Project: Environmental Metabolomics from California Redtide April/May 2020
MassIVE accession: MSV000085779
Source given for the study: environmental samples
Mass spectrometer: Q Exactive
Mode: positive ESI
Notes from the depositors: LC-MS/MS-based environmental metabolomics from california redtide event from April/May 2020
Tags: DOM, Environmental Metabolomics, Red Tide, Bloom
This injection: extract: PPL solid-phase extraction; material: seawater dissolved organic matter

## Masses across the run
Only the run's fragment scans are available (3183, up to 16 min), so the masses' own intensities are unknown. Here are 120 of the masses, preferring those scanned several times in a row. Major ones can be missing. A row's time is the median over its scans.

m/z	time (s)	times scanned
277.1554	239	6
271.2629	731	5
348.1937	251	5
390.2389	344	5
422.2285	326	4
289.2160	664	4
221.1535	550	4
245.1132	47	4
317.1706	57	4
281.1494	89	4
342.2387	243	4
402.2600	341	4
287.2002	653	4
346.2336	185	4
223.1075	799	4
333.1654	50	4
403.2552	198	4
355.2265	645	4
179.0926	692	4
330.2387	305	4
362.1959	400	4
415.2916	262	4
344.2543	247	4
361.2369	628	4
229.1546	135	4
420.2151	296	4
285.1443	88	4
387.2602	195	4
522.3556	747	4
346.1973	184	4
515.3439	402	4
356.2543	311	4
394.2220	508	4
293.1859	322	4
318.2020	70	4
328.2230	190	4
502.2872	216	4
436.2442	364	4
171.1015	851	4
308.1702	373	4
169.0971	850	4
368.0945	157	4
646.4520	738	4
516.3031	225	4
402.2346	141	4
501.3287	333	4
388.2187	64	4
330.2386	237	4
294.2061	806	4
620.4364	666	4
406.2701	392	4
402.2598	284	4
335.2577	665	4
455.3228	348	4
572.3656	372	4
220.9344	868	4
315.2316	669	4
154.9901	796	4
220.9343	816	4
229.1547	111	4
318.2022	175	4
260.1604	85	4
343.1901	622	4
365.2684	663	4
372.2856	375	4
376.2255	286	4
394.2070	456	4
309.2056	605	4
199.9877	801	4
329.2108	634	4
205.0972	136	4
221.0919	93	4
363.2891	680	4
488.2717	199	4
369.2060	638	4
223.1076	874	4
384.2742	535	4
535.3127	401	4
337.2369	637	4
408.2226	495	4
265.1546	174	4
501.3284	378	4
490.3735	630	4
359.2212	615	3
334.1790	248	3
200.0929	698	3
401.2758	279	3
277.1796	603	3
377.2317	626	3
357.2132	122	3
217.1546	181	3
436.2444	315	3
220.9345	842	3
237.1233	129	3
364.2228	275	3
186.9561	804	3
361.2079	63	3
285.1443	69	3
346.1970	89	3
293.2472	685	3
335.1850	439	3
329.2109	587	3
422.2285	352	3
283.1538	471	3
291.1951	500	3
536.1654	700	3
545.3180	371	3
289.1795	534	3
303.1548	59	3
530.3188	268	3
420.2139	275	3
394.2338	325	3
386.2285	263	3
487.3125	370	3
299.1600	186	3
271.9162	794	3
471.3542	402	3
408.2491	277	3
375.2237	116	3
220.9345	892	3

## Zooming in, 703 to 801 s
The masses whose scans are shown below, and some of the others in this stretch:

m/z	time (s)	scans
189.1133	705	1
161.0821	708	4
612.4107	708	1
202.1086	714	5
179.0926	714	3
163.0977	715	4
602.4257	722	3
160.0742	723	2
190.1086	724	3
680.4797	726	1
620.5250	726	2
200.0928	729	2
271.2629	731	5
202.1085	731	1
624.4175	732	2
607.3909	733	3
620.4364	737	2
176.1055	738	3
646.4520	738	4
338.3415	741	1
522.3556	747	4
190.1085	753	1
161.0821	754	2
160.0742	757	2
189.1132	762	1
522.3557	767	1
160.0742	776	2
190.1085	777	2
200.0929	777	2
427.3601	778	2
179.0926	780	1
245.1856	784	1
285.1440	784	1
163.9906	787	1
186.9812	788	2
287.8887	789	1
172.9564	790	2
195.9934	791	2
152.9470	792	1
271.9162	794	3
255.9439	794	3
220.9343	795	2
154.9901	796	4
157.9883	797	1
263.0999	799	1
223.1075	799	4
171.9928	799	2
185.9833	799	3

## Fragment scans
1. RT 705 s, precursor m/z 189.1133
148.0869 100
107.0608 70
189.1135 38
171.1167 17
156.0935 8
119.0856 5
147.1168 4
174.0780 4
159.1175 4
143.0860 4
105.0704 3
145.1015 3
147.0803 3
The ion is C10H13N4+. Confidence 0.99.
Annotated peaks: 107.0608 C6H7N2+ (loss of C4H6N2); 148.0869 C8H10N3+ (loss of C2H3N); 189.1135 C10H13N4+ (precursor)

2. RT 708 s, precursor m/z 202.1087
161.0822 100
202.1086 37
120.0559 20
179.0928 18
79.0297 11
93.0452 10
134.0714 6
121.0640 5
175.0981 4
The ion is C10H12N5+. Confidence 0.99.
Annotated peaks: 79.0297 C4H3N2+ (loss of C6H9N3); 93.0452 C5H5N2+ (loss of C5H7N3); 120.0559 C6H6N3+ (loss of C4H6N2); 134.0714 C7H8N3+ (loss of C3H4N2); 161.0822 C8H9N4+ (loss of C2H3N); 202.1086 C10H12N5+ (precursor)

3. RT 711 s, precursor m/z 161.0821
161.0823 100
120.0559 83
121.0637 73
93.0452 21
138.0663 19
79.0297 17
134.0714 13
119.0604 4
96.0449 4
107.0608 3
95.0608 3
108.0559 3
The ion is C8H9N4+. Confidence 1.00.
Annotated peaks: 79.0297 C4H3N2+ (loss of C4H6N2); 93.0452 C5H5N2+ (loss of C3H4N2); 119.0604 C7H7N2+ (loss of CH2N2); 120.0559 C6H6N3+ (loss of C2H3N); 121.0637 C6H7N3+•; 134.0714 C7H8N3+ (loss of HCN); 161.0823 C8H9N4+ (precursor)

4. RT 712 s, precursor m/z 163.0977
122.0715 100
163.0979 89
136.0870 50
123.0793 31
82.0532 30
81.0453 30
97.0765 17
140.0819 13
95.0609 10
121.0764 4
The ion is C8H11N4+. Confidence 1.00.
Annotated peaks: 81.0453 C4H5N2+ (loss of C4H6N2); 95.0609 C5H7N2+ (loss of C3H4N2); 97.0765 C5H9N2+ (loss of C3H2N2); 121.0764 C7H9N2+ (loss of CH2N2); 122.0715 C6H8N3+ (loss of C2H3N); 123.0793 C6H9N3+•; 136.0870 C7H10N3+ (loss of HCN); 163.0979 C8H11N4+ (precursor)

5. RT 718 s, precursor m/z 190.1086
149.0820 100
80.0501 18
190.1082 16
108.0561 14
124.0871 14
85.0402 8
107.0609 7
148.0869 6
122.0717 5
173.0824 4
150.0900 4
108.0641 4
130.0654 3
The ion is C9H12N5+. Confidence 0.99.
Annotated peaks: 80.0501 C5H6N+ (loss of C4H6N4); 107.0609 C6H7N2+ (loss of C3H5N3); 108.0561 C5H6N3+ (loss of C4H6N2); 122.0717 C6H8N3+ (loss of C3H4N2); 124.0871 C6H10N3+ (loss of C3H2N2); 148.0869 C8H10N3+ (loss of CH2N2); 149.0820 C7H9N4+ (loss of C2H3N); 173.0824 C9H9N4+ (loss of NH3); 190.1082 C9H12N5+ (precursor)

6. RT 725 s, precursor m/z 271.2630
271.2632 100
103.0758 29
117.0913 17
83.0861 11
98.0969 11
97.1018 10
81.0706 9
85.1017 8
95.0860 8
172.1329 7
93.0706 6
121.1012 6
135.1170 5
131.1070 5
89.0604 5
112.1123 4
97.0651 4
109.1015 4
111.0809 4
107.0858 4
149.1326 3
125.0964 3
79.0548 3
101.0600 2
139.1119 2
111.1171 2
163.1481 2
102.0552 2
Ion C17H35O2+, likely [M+H]+ of C17H34O2; structure open. Confidence 0.99.
Annotated peaks: 79.0548 C6H7+; 81.0706 C6H9+; 83.0861 C6H11+ (loss of C11H24O2); 85.1017 C6H13+ (loss of C11H22O2); 93.0706 C7H9+; 95.0860 C7H11+; 97.0651 C6H9O+; 97.1018 C7H13+ (loss of C10H22O2); 101.0600 C5H9O2+ (loss of C12H26); 103.0758 C5H11O2+ (loss of C12H24); 107.0858 C8H11+; 109.1015 C8H13+; 111.0809 C7H11O+; 111.1171 C8H15+ (loss of C9H20O2); 117.0913 C6H13O2+ (loss of C11H22); 121.1012 C9H13+; 125.0964 C8H13O+; 131.1070 C7H15O2+ (loss of C10H20); 135.1170 C10H15+; 139.1119 C9H15O+; 149.1326 C11H17+; 271.2632 C17H35O2+ (precursor)

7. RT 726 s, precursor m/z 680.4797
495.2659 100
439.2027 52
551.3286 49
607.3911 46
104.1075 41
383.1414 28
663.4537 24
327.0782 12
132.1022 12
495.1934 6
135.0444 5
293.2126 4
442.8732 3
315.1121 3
The ion is C42H67NO4P+. Confidence 0.94. Likely class: Organic phosphoric acids and derivatives.
Annotated peaks: 327.0782 C18H16O4P+; 383.1414 C22H24O4P+; 439.2027 C26H32O4P+; 495.2659 C30H40O4P+ (loss of C12H27N); 551.3286 C34H48O4P+ (loss of C8H19N); 607.3911 C38H56O4P+ (loss of C4H11N); 663.4537 C42H64O4P+ (loss of NH3)

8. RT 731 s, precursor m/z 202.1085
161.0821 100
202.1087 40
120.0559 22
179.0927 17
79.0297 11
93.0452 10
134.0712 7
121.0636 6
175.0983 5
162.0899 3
The ion is C10H12N5+. Confidence 0.99.
Annotated peaks: 79.0297 C4H3N2+ (loss of C6H9N3); 93.0452 C5H5N2+ (loss of C5H7N3); 120.0559 C6H6N3+ (loss of C4H6N2); 134.0712 C7H8N3+ (loss of C3H4N2); 161.0821 C8H9N4+ (loss of C2H3N); 175.0983 C9H11N4+ (loss of HCN); 202.1087 C10H12N5+ (precursor)

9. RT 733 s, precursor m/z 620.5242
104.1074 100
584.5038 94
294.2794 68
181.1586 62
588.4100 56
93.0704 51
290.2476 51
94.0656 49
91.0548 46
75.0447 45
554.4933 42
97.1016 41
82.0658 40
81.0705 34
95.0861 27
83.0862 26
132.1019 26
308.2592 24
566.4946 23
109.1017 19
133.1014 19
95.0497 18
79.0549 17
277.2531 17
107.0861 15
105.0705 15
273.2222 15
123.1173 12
The ion is C38H70NO5+. Confidence 0.98.
Annotated peaks: 75.0447 C3H7O2+; 79.0549 C6H7+; 81.0705 C6H9+; 82.0658 C5H8N+; 83.0862 C6H11+; 91.0548 C7H7+; 93.0704 C7H9+; 94.0656 C6H8N+; 95.0497 C6H7O+; 95.0861 C7H11+; 97.1016 C7H13+; 104.1074 C5H14NO+; 105.0705 C8H9+; 107.0861 C8H11+; 109.1017 C8H13+; 123.1173 C9H15+; 132.1019 C6H14NO2+; 133.1014 C10H13+; 181.1586 C12H21O+; 273.2222 C19H29O+; 277.2531 C19H33O+; 290.2476 C19H32NO+; 294.2794 C19H36NO+; 308.2592 C19H34NO2+; 554.4933 C37H64NO2+; 566.4946 C38H64NO2+ (loss of 3 H2O); 584.5038 C38H66NO3+ (loss of 2 H2O)

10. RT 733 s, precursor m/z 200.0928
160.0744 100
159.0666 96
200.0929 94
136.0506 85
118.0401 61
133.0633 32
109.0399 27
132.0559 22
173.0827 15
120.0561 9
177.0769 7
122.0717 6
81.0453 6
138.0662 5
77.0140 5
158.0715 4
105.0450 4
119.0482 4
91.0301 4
The ion is C10H10N5+. Confidence 0.93.
Annotated peaks: 77.0140 C4HN2+ (loss of C6H9N3); 81.0453 C4H5N2+ (loss of C6H5N3); 105.0450 C6H5N2+ (loss of C4H5N3); 118.0401 C6H4N3+ (loss of C4H6N2); 120.0561 C6H6N3+ (loss of C4H4N2); 122.0717 C6H8N3+ (loss of C4H2N2); 132.0559 C7H6N3+ (loss of C3H4N2); 133.0633 C7H7N3+•; 158.0715 C9H8N3+ (loss of CH2N2); 159.0666 C8H7N4+ (loss of C2H3N); 160.0744 C8H8N4+•; 173.0827 C9H9N4+ (loss of HCN); 200.0929 C10H10N5+ (precursor)

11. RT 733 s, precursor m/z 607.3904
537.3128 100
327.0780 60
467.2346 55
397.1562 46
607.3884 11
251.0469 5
Ion C38H56O4P+, likely [M+H]+ of C38H55O4P; structure open. Confidence 0.96. Likely class: Organic phosphoric acids and derivatives.
Structure candidates for C38H55O4P [M+H]+, most likely first: CCC(C)(C)c1ccc(OP(=O)(Oc2ccccc2)Oc2ccc(C(C)(C)CC)cc2C(C)(C)CC)c(C(C)(C)CC)c1 (in silico): 0.11; CCC(C)(C)c1ccc(OP(=O)(Oc2ccc(C(C)(C)CC)cc2)Oc2ccc(C(C)(C)CC)cc2C(C)(C)CC)cc1 (in silico): 0.05; none of these: 0.84
Annotated peaks: 251.0469 C12H12O4P+; 327.0780 C18H16O4P+; 397.1562 C23H26O4P+; 467.2346 C28H36O4P+ (loss of C10H20); 537.3128 C33H46O4P+ (loss of C5H10); 607.3884 C38H56O4P+ (precursor)

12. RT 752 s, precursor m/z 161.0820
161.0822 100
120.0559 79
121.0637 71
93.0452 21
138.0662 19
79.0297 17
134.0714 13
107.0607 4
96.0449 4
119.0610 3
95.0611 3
The ion is C8H9N4+. Confidence 1.00.
Annotated peaks: 79.0297 C4H3N2+ (loss of C4H6N2); 93.0452 C5H5N2+ (loss of C3H4N2); 107.0607 C6H7N2+ (loss of C2H2N2); 119.0610 C7H7N2+ (loss of CH2N2); 120.0559 C6H6N3+ (loss of C2H3N); 121.0637 C6H7N3+•; 134.0714 C7H8N3+ (loss of HCN); 161.0822 C8H9N4+ (precursor)

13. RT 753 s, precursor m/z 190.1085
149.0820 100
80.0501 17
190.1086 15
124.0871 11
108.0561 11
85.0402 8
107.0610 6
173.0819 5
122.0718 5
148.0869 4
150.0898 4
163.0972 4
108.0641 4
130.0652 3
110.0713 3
The ion is C9H12N5+. Confidence 0.99.
Annotated peaks: 80.0501 C5H6N+ (loss of C4H6N4); 107.0610 C6H7N2+ (loss of C3H5N3); 108.0561 C5H6N3+ (loss of C4H6N2); 122.0718 C6H8N3+ (loss of C3H4N2); 124.0871 C6H10N3+ (loss of C3H2N2); 148.0869 C8H10N3+ (loss of CH2N2); 149.0820 C7H9N4+ (loss of C2H3N); 173.0819 C9H9N4+ (loss of NH3); 190.1086 C9H12N5+ (precursor)

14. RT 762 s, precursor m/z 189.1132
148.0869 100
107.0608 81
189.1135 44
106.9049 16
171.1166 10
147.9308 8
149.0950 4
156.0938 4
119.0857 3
The ion is C10H13N4+. Confidence 0.99.
Annotated peaks: 107.0608 C6H7N2+ (loss of C4H6N2); 148.0869 C8H10N3+ (loss of C2H3N); 189.1135 C10H13N4+ (precursor)

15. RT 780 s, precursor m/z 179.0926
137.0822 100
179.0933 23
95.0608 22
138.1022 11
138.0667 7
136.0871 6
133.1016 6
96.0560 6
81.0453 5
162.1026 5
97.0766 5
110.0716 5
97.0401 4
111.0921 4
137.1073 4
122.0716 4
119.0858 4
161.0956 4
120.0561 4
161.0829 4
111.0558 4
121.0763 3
The ion is C8H11N4O+. Confidence 0.96.
Annotated peaks: 81.0453 C4H5N2+ (loss of C4H6N2O); 95.0608 C5H7N2+ (loss of C3H4N2O); 96.0560 C4H6N3+ (loss of C4H5NO); 97.0401 C4H5N2O+ (loss of C4H6N2); 97.0766 C5H9N2+ (loss of C3H2N2O); 110.0716 C5H8N3+ (loss of C3H3NO); 111.0921 C6H11N2+ (loss of C2N2O); 122.0716 C6H8N3+ (loss of C2H3NO); 136.0871 C7H10N3+ (loss of HNCO); 137.0822 C6H9N4+ (loss of C2H2O); 138.0667 C6H8N3O+ (loss of C2H3N); 179.0933 C8H11N4O+ (precursor)

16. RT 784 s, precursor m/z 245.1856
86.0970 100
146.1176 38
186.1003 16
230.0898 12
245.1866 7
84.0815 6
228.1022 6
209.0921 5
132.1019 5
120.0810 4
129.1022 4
Ion C12H25N2O3+, likely [M+H]+ of C12H24N2O3; structure open. Confidence 0.92. Likely class: Carboxylic acids and derivatives.
Annotated peaks: 84.0815 C5H10N+ (loss of C7H15NO3); 86.0970 C5H12N+ (loss of C7H13NO3); 120.0810 C8H10N+; 129.1022 C6H13N2O+ (loss of C6H12O2); 132.1019 C6H14NO2+ (loss of C6H11NO); 146.1176 C7H16NO2+ (loss of C5H9NO); 245.1866 C12H25N2O3+ (precursor)

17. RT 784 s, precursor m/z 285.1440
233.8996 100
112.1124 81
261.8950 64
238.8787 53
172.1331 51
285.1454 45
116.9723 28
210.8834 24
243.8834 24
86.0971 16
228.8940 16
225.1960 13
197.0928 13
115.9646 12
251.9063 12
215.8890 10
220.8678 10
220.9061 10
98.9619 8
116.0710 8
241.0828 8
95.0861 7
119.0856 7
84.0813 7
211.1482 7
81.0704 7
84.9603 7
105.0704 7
Best ion formula, uncertain: C13H21N2O5+. This spectrum alone may not be enough to confirm it. Much of the strong signal is not assigned to this ion.

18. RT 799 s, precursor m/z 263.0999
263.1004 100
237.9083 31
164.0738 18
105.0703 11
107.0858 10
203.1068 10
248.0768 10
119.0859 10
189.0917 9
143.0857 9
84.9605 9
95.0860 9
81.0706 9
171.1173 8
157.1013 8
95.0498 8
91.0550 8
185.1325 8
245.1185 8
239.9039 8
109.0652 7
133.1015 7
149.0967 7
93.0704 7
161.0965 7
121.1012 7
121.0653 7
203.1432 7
The ion is C11H16N2NaO4+. This ion alone may not settle the call.

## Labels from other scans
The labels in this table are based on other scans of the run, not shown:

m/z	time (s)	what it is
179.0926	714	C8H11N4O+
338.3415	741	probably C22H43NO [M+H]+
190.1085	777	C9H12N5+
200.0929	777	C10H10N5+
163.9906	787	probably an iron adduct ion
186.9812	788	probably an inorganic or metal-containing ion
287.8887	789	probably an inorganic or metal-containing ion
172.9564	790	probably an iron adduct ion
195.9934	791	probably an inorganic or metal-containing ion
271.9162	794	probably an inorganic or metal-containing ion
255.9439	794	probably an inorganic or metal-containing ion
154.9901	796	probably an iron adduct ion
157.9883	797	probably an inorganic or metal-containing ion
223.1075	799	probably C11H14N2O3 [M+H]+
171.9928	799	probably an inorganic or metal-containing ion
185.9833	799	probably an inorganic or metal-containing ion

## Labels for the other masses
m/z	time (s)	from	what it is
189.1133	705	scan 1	C10H13N4+
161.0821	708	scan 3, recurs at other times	C8H9N4+ (perhaps background, or a peak's tail)
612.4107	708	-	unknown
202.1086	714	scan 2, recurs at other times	C10H12N5+ (perhaps background, or a peak's tail)
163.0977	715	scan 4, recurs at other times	C8H11N4+ (perhaps background, or a peak's tail)
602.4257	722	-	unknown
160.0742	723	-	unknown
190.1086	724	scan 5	C9H12N5+
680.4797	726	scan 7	C42H67NO4P+
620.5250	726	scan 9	C38H70NO5+
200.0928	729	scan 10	C10H10N5+
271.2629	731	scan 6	probably C17H34O2 [M+H]+
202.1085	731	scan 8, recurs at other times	C10H12N5+ (perhaps background, or a peak's tail)
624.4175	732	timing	probably [M+NH4]+ of the molecule that gives 607.3909 (C38H55O4P)
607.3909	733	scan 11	probably C38H55O4P [M+H]+
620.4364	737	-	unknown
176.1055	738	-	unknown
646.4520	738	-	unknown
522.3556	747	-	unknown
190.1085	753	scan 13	C9H12N5+
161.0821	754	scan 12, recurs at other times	C8H9N4+ (perhaps background, or a peak's tail)
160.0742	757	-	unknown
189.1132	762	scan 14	C10H13N4+
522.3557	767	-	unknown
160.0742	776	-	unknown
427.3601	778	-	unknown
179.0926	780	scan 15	C8H11N4O+
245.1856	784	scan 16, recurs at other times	probably C12H24N2O3 [M+H]+ (perhaps background, or a peak's tail)
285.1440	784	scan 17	tentatively C13H21N2O5+ (the spectrum may be mixed)
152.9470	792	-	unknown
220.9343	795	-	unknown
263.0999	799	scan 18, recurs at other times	probably C11H16N2NaO4+ (perhaps background, or a peak's tail)

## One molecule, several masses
- At 733 s, 2 masses probably come from one molecule, C38H55O4P: 607.3909 [M+H]+ and 624.4175 [M+NH4]+.